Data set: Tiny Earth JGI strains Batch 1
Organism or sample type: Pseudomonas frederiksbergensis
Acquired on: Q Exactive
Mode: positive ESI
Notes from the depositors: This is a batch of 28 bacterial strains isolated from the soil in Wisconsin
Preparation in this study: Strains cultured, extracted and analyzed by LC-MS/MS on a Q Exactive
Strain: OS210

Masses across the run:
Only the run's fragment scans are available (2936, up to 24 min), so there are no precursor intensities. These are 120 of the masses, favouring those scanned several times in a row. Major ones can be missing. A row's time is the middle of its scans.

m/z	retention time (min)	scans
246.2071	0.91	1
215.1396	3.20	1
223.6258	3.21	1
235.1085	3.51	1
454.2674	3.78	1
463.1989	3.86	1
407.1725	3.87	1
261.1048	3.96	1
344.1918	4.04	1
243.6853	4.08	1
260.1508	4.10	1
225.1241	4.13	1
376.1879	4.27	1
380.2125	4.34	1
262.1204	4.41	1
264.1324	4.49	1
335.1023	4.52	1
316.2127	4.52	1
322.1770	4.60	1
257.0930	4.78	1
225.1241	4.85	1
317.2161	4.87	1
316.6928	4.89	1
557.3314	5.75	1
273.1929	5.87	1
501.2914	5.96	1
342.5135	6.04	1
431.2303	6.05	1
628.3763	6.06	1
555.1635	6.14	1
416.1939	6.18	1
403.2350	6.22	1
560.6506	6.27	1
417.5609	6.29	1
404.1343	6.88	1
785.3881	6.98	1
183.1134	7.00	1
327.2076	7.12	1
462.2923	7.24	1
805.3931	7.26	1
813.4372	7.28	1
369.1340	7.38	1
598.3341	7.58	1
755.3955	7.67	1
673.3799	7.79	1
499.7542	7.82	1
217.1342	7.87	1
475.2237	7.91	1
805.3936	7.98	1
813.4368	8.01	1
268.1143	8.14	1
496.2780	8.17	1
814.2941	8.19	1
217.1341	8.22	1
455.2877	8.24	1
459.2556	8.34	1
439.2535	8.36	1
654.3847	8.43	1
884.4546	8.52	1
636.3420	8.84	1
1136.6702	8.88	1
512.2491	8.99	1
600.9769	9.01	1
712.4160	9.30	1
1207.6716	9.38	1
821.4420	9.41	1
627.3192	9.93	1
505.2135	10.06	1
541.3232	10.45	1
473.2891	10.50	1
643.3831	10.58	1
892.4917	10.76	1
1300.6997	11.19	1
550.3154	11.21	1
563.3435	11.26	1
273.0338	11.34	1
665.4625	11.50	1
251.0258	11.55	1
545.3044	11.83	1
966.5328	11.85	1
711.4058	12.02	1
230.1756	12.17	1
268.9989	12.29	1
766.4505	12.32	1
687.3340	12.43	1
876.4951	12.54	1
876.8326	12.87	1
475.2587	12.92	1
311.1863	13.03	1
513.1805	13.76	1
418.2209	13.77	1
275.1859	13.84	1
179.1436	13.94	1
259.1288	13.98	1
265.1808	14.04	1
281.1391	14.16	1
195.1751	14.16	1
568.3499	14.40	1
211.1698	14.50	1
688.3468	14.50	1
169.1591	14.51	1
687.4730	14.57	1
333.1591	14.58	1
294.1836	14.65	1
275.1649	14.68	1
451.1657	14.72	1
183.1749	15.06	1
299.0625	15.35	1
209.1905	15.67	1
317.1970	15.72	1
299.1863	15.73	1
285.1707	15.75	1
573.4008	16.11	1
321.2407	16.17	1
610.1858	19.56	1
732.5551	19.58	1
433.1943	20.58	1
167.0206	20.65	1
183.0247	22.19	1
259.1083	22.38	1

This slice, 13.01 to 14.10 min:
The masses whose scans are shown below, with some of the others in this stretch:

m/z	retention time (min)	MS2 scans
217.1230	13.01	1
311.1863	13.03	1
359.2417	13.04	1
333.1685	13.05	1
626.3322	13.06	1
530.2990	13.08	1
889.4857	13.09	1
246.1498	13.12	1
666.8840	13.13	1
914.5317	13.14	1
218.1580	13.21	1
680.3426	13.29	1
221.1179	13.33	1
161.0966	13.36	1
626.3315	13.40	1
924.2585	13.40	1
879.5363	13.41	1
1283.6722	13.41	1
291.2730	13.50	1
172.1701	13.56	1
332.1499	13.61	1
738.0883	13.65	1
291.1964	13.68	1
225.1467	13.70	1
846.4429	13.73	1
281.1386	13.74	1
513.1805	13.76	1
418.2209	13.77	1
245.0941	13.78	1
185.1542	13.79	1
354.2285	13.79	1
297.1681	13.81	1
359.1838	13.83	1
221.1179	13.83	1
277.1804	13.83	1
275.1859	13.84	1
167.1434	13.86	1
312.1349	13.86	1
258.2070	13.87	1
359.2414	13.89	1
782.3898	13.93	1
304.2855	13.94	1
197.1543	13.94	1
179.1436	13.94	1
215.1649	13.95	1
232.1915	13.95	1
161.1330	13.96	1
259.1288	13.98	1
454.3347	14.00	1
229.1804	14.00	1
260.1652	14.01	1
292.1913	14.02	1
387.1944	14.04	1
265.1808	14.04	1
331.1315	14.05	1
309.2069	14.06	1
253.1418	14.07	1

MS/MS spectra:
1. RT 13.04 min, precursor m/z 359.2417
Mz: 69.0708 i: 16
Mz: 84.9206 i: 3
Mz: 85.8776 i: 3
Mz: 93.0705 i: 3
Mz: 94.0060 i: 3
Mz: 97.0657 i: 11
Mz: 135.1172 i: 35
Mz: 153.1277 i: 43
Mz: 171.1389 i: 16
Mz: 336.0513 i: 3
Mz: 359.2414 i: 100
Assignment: Fragments with one fitting formula: 153.1277 C10H17O+, 135.1172 C10H15+, 93.0705 C7H9+. Tentative formulas, best first: C17H36NaO6+ 0.11. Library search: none.

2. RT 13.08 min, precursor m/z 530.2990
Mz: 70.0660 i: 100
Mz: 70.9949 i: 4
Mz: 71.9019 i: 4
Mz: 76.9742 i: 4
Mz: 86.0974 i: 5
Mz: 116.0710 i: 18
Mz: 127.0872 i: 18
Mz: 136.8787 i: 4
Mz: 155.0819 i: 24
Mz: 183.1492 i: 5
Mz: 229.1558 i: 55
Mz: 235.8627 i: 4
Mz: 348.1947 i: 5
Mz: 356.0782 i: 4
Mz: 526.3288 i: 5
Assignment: [M+H]+ of C27H39N5O6; a weak lead is CCC(C)C(NC(=O)C1CCCN1C(=O)C(Cc1ccccc1)NC(=O)C1CCCN1C(=O)CN)C(=O)O or something close to it. Estimated probability 0.52. Likely class: Polypeptides.
Peak assignments:
  70.0660 = C4H8N+
  86.0974 = C5H12N+
  116.0710 = C5H10NO2+
  127.0872 = C6H11N2O+
  155.0819 = C7H11N2O2+
  183.1492 = C10H19N2O+
  229.1558 = C11H21N2O3+

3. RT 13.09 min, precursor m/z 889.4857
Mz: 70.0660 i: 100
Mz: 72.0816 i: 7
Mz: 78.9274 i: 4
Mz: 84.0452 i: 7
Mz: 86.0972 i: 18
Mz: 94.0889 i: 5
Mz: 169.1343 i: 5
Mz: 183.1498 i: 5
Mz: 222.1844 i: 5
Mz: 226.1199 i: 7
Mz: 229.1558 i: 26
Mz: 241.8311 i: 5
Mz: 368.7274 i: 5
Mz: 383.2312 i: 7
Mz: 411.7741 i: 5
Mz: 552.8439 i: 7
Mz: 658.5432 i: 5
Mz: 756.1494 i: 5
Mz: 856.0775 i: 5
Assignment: Fragments with one fitting formula: 86.0972 C5H12N+, 84.0452 C4H6NO+. Commonly read as 86.0972 (leucine or isoleucine immonium), though other structures fit. Formula: undetermined. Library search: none.

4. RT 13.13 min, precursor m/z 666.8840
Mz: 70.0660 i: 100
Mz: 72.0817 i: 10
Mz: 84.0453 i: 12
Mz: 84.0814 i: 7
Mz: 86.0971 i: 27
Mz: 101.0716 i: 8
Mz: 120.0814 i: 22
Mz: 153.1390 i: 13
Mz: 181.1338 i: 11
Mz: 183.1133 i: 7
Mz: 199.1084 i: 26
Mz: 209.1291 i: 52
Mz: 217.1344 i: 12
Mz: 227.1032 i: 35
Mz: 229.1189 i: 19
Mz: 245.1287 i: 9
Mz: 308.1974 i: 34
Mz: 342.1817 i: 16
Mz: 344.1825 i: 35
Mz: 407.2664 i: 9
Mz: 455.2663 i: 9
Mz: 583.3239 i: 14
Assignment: Fragments with one fitting formula: 153.1390 C9H17N2+, 120.0814 C8H10N+, 101.0716 C4H9N2O+, 86.0971 C5H12N+, 84.0814 C5H10N+. Commonly read as 120.0814 (phenylalanine immonium), 86.0971 (leucine or isoleucine immonium), though other structures fit. Formula: undetermined. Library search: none.

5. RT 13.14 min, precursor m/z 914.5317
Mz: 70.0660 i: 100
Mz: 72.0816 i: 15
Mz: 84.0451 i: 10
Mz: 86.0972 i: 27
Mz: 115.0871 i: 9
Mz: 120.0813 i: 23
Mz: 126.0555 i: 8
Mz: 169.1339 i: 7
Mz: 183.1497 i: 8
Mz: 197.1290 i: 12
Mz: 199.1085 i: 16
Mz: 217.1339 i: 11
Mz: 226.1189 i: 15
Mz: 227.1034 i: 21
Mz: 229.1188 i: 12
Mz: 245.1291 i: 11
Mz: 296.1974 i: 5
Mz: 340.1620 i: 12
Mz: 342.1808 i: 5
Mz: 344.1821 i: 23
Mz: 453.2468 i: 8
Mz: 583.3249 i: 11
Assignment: Fragments with one fitting formula: 169.1339 C9H17N2O+, 126.0555 C6H8NO2+, 120.0813 C8H10N+, 115.0871 C5H11N2O+, 86.0972 C5H12N+, 84.0451 C4H6NO+. Commonly read as 120.0813 (phenylalanine immonium), 86.0972 (leucine or isoleucine immonium), though other structures fit. Formula: undetermined. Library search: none.

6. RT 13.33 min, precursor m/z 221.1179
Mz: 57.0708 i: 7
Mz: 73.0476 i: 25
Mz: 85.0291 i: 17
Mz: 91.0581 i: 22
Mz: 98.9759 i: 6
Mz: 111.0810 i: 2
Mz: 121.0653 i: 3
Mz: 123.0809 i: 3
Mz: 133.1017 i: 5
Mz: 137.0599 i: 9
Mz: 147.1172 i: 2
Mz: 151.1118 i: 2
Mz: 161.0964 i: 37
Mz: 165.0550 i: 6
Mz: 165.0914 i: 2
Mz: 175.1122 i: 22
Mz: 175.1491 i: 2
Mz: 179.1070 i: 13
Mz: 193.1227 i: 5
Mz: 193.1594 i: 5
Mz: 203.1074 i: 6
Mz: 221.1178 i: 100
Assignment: Likely formula C13H16O3 ([M+H]+, ion C13H17O3+). Estimated probability 0.77.
Peak assignments:
  57.0708 = C4H9+
  85.0291 = C4H5O2+
  111.0810 = C7H11O+
  121.0653 = C8H9O+
  123.0809 = C8H11O+ (C5H6O2 lost)
  133.1017 = C10H13+ (C3H4O3 lost)
  137.0599 = C8H9O2+ (C5H8O lost)
  147.1172 = C11H15+ (C2H2O3 lost)
  151.1118 = C10H15O+ (C3H2O2 lost)
  161.0964 = C11H13O+ (C2H4O2 lost)
  165.0550 = C9H9O3+ (C4H8 lost)
  165.0914 = C10H13O2+ (C3H4O lost)
  175.1122 = C12H15O+ (CH2O2 lost)
  179.1070 = C11H15O2+ (C2H2O lost)
  193.1227 = C12H17O2+ (CO lost)
  203.1074 = C13H15O2+ (H2O lost)
  221.1178 = C13H17O3+ (precursor)

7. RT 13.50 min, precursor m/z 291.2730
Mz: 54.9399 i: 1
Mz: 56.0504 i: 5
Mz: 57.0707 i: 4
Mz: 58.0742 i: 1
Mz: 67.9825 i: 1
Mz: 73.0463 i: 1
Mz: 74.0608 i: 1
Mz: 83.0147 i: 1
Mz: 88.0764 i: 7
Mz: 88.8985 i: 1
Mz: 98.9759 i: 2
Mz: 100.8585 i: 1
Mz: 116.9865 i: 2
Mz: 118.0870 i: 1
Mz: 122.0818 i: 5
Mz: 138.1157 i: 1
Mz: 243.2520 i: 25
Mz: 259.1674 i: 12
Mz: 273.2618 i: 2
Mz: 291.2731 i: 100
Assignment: Tentative composition C16H36NO3+. What was isolated is the M+1 isotope of that ion.

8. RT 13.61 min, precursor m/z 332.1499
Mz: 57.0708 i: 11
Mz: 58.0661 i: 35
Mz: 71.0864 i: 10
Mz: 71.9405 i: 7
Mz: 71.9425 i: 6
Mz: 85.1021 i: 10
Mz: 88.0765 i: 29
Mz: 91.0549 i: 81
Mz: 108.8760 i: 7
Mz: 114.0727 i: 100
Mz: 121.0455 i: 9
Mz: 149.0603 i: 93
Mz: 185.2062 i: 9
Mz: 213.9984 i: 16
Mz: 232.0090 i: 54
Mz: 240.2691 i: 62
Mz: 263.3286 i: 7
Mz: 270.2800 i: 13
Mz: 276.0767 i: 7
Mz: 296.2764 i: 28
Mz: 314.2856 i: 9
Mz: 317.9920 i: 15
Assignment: Tentative composition C18H22NO5+. Another ion of the same compound would help confirm this.

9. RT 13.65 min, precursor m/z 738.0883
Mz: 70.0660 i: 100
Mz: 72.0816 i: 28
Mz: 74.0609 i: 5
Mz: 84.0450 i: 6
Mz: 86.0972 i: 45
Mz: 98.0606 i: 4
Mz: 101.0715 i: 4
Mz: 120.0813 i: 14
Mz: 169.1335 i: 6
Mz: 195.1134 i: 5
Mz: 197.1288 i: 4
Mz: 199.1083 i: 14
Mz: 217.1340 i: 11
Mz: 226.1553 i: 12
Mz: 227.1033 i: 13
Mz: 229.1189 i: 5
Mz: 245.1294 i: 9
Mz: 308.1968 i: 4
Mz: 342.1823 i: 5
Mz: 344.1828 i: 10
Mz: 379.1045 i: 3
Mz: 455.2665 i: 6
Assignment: Fragments with one fitting formula: 120.0813 C8H10N+, 86.0972 C5H12N+, 84.0450 C4H6NO+. Commonly read as 86.0972 (leucine or isoleucine immonium), though other structures fit. Formula: undetermined. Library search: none.

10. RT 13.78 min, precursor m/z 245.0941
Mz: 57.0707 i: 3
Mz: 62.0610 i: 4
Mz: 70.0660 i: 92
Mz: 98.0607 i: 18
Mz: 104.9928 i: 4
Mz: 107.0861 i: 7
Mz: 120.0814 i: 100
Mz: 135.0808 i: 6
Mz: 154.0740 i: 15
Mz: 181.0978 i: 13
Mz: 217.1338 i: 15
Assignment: Fragments with one fitting formula: 135.0808 C9H11O+, 120.0814 C8H10N+, 107.0861 C8H11+, 98.0607 C5H8NO+. Commonly read as 120.0814 (phenylalanine immonium), though other structures fit. Formula: undetermined. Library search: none.

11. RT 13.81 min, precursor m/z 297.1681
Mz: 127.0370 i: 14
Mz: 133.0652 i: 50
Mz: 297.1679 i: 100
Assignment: Tentative composition C14H26NaO5+. Another ion of the same compound would help confirm this. Estimated probability 0.76.
Peak assignments:
  127.0370 = C4H8NaO3+
  133.0652 = C9H9O+
  297.1679 = C14H26NaO5+ (precursor)

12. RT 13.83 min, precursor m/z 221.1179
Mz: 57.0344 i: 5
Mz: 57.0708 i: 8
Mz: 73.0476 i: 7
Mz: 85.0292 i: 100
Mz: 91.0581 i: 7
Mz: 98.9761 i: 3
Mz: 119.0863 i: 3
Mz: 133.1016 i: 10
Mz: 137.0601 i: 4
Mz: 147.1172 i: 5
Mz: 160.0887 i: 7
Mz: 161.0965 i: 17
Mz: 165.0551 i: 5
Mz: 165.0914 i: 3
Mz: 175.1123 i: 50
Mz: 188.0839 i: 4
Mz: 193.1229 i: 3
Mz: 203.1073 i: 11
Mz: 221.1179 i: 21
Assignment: Composition C13H17O3+; not identified further. Estimated probability 1.00.
Peak assignments:
  57.0344 = C3H5O+
  57.0708 = C4H9+
  85.0292 = C4H5O2+
  133.1016 = C10H13+ (C3H4O3 lost)
  147.1172 = C11H15+ (C2H2O3 lost)
  161.0965 = C11H13O+ (C2H4O2 lost)
  165.0551 = C9H9O3+ (C4H8 lost)
  175.1123 = C12H15O+ (CH2O2 lost)
  203.1073 = C13H15O2+ (H2O lost)
  221.1179 = C13H17O3+ (precursor)

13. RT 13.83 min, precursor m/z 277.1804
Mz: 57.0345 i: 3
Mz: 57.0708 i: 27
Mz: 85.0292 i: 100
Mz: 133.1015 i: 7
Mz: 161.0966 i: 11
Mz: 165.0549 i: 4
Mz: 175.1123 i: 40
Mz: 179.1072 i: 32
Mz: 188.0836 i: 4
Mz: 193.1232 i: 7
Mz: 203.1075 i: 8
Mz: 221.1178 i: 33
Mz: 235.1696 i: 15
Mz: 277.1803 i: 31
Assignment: Composition C17H25O3+; not identified further. Estimated probability 0.99.
Peak assignments:
  57.0708 = C4H9+
  85.0292 = C4H5O2+
  133.1015 = C10H13+
  161.0966 = C11H13O+
  175.1123 = C12H15O+
  179.1072 = C11H15O2+ (C6H10O lost)
  193.1232 = C12H17O2+ (C5H8O lost)
  203.1075 = C13H15O2+ (C4H10O lost)
  221.1178 = C13H17O3+ (C4H8 lost)
  235.1696 = C15H23O2+ (C2H2O lost)
  277.1803 = C17H25O3+ (precursor)

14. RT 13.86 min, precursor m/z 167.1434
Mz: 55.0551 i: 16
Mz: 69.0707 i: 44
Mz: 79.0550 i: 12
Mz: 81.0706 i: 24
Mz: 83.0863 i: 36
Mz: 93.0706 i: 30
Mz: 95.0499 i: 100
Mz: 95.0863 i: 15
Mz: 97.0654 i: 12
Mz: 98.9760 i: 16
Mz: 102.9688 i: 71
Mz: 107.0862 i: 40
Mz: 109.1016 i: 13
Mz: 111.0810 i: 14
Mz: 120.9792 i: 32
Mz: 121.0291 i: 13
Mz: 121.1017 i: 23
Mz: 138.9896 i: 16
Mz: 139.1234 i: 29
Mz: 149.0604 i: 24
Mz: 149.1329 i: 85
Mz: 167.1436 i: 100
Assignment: Likely formula C11H18O ([M+H]+, ion C11H19O+). Estimated probability 0.76.
Peak assignments:
  55.0551 = C4H7+
  69.0707 = C5H9+ (C6H10O lost)
  79.0550 = C6H7+ (C5H12O lost)
  81.0706 = C6H9+ (C5H10O lost)
  83.0863 = C6H11+ (C5H8O lost)
  93.0706 = C7H9+ (C4H10O lost)
  95.0499 = C6H7O+ (C5H12 lost)
  95.0863 = C7H11+ (C4H8O lost)
  97.0654 = C6H9O+ (C5H10 lost)
  107.0862 = C8H11+ (C3H8O lost)
  109.1016 = C8H13+ (C3H6O lost)
  111.0810 = C7H11O+ (C4H8 lost)
  121.1017 = C9H13+ (C2H6O lost)
  149.1329 = C11H17+ (H2O lost)
  167.1436 = C11H19O+ (precursor)

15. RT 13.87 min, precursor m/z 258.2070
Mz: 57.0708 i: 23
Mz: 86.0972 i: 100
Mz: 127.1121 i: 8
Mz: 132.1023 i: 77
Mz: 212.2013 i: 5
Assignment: [M+H]+ of Leu-C8:0 (C14H27NO3); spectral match. CCCCCCCC(=O)NC(CC(C)C)C(=O)O No standard was run, so an isomer is possible.
Peak assignments:
  57.0708 = C4H9+
  86.0972 = C5H12N+
  127.1121 = C8H15O+
  132.1023 = C6H14NO2+
  212.2013 = C13H26NO+ (CH2O2 lost)

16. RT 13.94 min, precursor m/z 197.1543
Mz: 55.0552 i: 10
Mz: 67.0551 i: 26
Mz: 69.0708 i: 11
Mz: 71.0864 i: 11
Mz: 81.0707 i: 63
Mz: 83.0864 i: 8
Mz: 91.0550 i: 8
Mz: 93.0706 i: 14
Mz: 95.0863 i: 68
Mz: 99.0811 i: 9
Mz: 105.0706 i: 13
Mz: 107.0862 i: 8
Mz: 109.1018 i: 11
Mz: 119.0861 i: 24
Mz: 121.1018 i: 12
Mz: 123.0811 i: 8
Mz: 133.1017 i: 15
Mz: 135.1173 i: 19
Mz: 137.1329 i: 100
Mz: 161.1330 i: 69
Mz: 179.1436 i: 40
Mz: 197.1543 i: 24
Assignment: Composition C12H21O2+; not identified further. Estimated probability 1.00.
Peak assignments:
  55.0552 = C4H7+
  67.0551 = C5H7+
  69.0708 = C5H9+
  71.0864 = C5H11+
  81.0707 = C6H9+
  83.0864 = C6H11+
  91.0550 = C7H7+
  93.0706 = C7H9+
  95.0863 = C7H11+
  99.0811 = C6H11O+ (C6H10O lost)
  105.0706 = C8H9+
  107.0862 = C8H11+ (C4H10O2 lost)
  109.1018 = C8H13+ (C4H8O2 lost)
  119.0861 = C9H11+
  121.1018 = C9H13+ (C3H8O2 lost)
  123.0811 = C8H11O+ (C4H10O lost)
  133.1017 = C10H13+
  135.1173 = C10H15+ (C2H6O2 lost)
  137.1329 = C10H17+ (C2H4O2 lost)
  161.1330 = C12H17+ (2 H2O lost)
  179.1436 = C12H19O+ (H2O lost)
  197.1543 = C12H21O2+ (precursor)

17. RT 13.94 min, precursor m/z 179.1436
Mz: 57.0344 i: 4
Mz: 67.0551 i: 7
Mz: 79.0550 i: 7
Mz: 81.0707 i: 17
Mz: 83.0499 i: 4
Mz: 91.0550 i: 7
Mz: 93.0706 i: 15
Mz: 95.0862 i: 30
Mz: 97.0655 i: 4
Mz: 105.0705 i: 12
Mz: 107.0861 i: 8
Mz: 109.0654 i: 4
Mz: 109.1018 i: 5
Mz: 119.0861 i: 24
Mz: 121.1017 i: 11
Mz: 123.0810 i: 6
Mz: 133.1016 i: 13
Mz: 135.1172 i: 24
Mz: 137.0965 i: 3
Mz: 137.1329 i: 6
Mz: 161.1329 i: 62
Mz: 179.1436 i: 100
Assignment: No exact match. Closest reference: 10-Hydroxydecanoic acid, O=C(O)CCCCCCCCCO ([M+H-2H2O]+ 153.1274), shifted by +26.0157 (+C2H2). Ion formula C12H19O+. Most simply C2H2 more (two carbons and a double bond), position undetermined. Treat the relationship as a lead only.
Peak assignments:
  57.0344 = C3H5O+
  67.0551 = C5H7+
  79.0550 = C6H7+
  81.0707 = C6H9+ (C6H10O lost)
  83.0499 = C5H7O+ (C7H12 lost)
  91.0550 = C7H7+ (C5H12O lost)
  93.0706 = C7H9+ (C5H10O lost)
  95.0862 = C7H11+ (C5H8O lost)
  97.0655 = C6H9O+ (C6H10 lost)
  105.0705 = C8H9+ (C4H10O lost)
  107.0861 = C8H11+ (C4H8O lost)
  109.0654 = C7H9O+ (C5H10 lost)
  109.1018 = C8H13+ (C4H6O lost)
  119.0861 = C9H11+ (C3H8O lost)
  121.1017 = C9H13+ (C3H6O lost)
  123.0810 = C8H11O+ (C4H8 lost)
  133.1016 = C10H13+ (C2H6O lost)
  135.1172 = C10H15+ (C2H4O lost)
  137.0965 = C9H13O+ (C3H6 lost)
  137.1329 = C10H17+ (C2H2O lost)
  161.1329 = C12H17+ (H2O lost)
  179.1436 = C12H19O+ (precursor)

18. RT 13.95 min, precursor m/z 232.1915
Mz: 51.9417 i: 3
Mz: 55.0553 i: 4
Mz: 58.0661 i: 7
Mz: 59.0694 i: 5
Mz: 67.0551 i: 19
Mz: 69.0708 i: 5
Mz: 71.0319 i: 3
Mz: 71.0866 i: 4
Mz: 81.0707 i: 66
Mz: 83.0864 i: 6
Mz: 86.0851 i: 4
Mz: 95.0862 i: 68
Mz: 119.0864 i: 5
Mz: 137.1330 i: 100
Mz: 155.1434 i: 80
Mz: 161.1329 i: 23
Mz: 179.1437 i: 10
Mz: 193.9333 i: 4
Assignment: Likely formula C12H22O3 ([M+NH4]+, ion C12H26NO3+). Estimated probability 0.97.
Peak assignments:
  55.0553 = C4H7+
  67.0551 = C5H7+
  69.0708 = C5H9+
  81.0707 = C6H9+
  83.0864 = C6H11+
  95.0862 = C7H11+
  119.0864 = C9H11+
  137.1330 = C10H17+
  155.1434 = C10H19O+ (C2H7NO2 lost)
  161.1329 = C12H17+
  179.1437 = C12H19O+ (2 H2O + NH3 lost)
Candidates for C12H22O3 [M+NH4]+, with the chance of each:
  9-oxodecyl acetate, CC(=O)CCCCCCCCOC(C)=O: 14%
  other: 86%

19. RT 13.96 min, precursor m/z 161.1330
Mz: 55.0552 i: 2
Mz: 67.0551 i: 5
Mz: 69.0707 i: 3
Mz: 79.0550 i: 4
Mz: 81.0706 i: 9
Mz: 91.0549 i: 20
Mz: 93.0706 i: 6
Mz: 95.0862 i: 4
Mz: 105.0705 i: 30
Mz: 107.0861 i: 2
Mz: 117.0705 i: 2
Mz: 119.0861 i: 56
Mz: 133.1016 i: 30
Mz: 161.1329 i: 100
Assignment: Composition C12H17+; not identified further. Estimated probability 0.99.
Peak assignments:
  67.0551 = C5H7+ (C7H10 lost)
  69.0707 = C5H9+ (C7H8 lost)
  79.0550 = C6H7+ (C6H10 lost)
  81.0706 = C6H9+ (C6H8 lost)
  91.0549 = C7H7+ (C5H10 lost)
  93.0706 = C7H9+ (C5H8 lost)
  95.0862 = C7H11+ (C5H6 lost)
  105.0705 = C8H9+ (C4H8 lost)
  119.0861 = C9H11+ (C3H6 lost)
  133.1016 = C10H13+ (C2H4 lost)
  161.1329 = C12H17+ (precursor)

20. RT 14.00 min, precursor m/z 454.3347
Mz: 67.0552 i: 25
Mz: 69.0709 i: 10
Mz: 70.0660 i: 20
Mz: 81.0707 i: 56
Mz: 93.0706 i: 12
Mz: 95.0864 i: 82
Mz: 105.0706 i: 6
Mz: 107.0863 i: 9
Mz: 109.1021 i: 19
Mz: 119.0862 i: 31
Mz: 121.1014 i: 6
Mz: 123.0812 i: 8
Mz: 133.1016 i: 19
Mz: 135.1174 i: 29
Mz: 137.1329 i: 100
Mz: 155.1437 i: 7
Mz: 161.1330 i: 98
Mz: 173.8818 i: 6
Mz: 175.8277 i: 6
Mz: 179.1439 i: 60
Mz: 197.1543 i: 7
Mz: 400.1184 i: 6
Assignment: Fragments with one fitting formula: 161.1330 C12H17+, 155.1437 C10H19O+, 137.1329 C10H17+, 135.1174 C10H15+, 133.1016 C10H13+, 123.0812 C8H11O+, 121.1014 C9H13+, 119.0862 C9H11+, 107.0863 C8H11+, 105.0706 C8H9+, 95.0864 C7H11+, 93.0706 C7H9+. Formula: undetermined. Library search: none.

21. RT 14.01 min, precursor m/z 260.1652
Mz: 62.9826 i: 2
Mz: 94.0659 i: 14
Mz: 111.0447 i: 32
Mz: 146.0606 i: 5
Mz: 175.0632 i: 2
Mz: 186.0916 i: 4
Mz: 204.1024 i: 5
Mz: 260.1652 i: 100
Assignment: Likely formula C16H21NO2 ([M+H]+, ion C16H22NO2+). Estimated probability 0.88.
Peak assignments:
  94.0659 = C6H8N+
  111.0447 = C6H7O2+
  146.0606 = C9H8NO+
  186.0916 = C12H12NO+ (C4H10O lost)
  204.1024 = C12H14NO2+ (C4H8 lost)
  260.1652 = C16H22NO2+ (precursor)

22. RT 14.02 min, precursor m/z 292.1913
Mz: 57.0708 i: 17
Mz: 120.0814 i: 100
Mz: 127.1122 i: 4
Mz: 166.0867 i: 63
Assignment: [M+H]+, C17H25NO3, C(CCCCC)CC(=O)NC(Cc1ccccc1)C(=O)O, Phe-C8:0 [level 2].
Peak assignments:
  57.0708 = C4H9+
  120.0814 = C8H10N+ phenylalanine immonium
  127.1122 = C8H15O+
  166.0867 = C9H12NO2+

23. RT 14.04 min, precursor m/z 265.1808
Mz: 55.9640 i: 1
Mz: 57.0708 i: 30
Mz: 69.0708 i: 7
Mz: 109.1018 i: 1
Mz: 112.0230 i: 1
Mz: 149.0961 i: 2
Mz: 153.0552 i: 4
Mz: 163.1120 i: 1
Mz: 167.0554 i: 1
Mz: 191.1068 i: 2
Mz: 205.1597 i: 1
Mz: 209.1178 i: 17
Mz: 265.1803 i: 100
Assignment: Likely formula C16H24O3 ([M+H]+, ion C16H25O3+). Estimated probability 0.91.
Peak assignments:
  57.0708 = C4H9+
  69.0708 = C5H9+
  149.0961 = C10H13O+
  153.0552 = C8H9O3+
  163.1120 = C11H15O+
  191.1068 = C12H15O2+ (C4H10O lost)
  205.1597 = C14H21O+ (C2H4O2 lost)
  209.1178 = C12H17O3+ (C4H8 lost)
  265.1803 = C16H25O3+ (precursor)

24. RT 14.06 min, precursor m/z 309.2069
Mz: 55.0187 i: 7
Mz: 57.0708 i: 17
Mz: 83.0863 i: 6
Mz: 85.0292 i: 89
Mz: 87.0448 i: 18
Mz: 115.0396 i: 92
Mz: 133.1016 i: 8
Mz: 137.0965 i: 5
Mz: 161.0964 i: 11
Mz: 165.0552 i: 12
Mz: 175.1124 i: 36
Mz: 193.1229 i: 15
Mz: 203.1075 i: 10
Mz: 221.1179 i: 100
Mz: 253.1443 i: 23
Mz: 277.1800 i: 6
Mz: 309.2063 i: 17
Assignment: Composition C18H29O4+; not identified further. Estimated probability 0.97.
Peak assignments:
  55.0187 = C3H3O+
  57.0708 = C4H9+
  83.0863 = C6H11+
  85.0292 = C4H5O2+
  87.0448 = C4H7O2+
  115.0396 = C5H7O3+
  133.1016 = C10H13+
  137.0965 = C9H13O+
  161.0964 = C11H13O+
  165.0552 = C9H9O3+
  175.1124 = C12H15O+
  193.1229 = C12H17O2+
  221.1179 = C13H17O3+ (C5H12O lost)
  253.1443 = C14H21O4+ (C4H8 lost)
  277.1800 = C17H25O3+ (CH4O lost)
  309.2063 = C18H29O4+ (precursor)

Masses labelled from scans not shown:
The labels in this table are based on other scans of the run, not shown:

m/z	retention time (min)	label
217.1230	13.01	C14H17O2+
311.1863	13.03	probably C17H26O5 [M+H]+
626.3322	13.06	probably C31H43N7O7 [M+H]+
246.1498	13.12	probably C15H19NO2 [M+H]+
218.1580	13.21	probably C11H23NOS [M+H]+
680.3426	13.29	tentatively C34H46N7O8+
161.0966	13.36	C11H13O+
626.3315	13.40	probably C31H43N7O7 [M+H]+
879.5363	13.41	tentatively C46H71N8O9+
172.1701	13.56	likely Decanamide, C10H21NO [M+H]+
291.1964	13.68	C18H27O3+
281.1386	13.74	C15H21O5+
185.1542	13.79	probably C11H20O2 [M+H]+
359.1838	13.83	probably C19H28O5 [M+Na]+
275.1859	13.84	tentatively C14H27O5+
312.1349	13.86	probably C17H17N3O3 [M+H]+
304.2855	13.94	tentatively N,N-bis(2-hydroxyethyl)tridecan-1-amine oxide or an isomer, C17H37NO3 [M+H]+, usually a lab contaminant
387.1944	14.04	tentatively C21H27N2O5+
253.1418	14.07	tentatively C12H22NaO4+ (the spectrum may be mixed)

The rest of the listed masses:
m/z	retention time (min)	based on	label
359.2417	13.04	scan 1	no label
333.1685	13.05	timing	probably [M+Na]+ of the molecule that gives 311.1863 (C17H26O5)
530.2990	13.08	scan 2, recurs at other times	tentatively CCC(C)C(NC(=O)C1CCCN1C(=O)C(Cc1ccccc1)NC(=O)C1CCCN1C(=O)CN)C(=O)O or an isomer, C27H39N5O6 [M+H]+ (perhaps background, or a peak's tail)
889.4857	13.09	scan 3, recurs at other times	no label (perhaps background, or a peak's tail)
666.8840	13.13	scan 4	no label
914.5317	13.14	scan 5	no label
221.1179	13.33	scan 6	probably C13H16O3 [M+H]+
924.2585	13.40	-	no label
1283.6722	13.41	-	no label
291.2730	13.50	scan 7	perhaps an isotope peak of C16H36NO3+
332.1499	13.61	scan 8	tentatively C18H22NO5+
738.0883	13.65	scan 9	no label
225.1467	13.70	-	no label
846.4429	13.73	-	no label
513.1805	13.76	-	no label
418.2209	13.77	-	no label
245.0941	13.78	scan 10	no label
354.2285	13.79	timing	probably [M+NH4]+ of the molecule that gives 359.1838 (C19H28O5)
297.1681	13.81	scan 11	tentatively C14H26NaO5+
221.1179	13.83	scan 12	C13H17O3+
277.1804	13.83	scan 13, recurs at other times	C17H25O3+ (perhaps background, or a peak's tail)
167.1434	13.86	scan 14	probably C11H18O [M+H]+
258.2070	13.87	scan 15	putatively Leu-C8:0 or an isomer, C14H27NO3 [M+H]+
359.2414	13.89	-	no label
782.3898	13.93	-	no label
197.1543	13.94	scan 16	C12H21O2+
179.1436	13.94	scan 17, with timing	probably [M+H-2H2O]+ of the molecule that gives 232.1915 (C12H22O3)
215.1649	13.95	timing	probably [M+H]+ of the molecule that gives 232.1915 (C12H22O3)
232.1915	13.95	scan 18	probably C12H22O3 [M+NH4]+
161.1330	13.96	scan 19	C12H17+
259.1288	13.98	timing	probably [M+2Na-H]+ of the molecule that gives 232.1915 (C12H22O3)
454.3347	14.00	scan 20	no label
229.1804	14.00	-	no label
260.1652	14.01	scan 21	probably C16H21NO2 [M+H]+
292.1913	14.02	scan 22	putatively Phe-C8:0, C17H25NO3 [M+H]+
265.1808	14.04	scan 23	probably C16H24O3 [M+H]+
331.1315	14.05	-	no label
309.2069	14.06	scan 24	C18H29O4+

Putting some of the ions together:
- At 13.03 min, 2 masses probably come from one molecule, C17H26O5: 311.1863 [M+H]+ and 333.1685 [M+Na]+.
- At 13.83 min, 2 masses probably come from one molecule, C19H28O5: 359.1838 [M+Na]+ and 354.2285 [M+NH4]+.
- At 13.95 min, 4 masses probably come from one molecule, C12H22O3: 232.1915 [M+NH4]+, 215.1649 [M+H]+, 179.1436 [M+H-2H2O]+ and 259.1288 [M+2Na-H]+.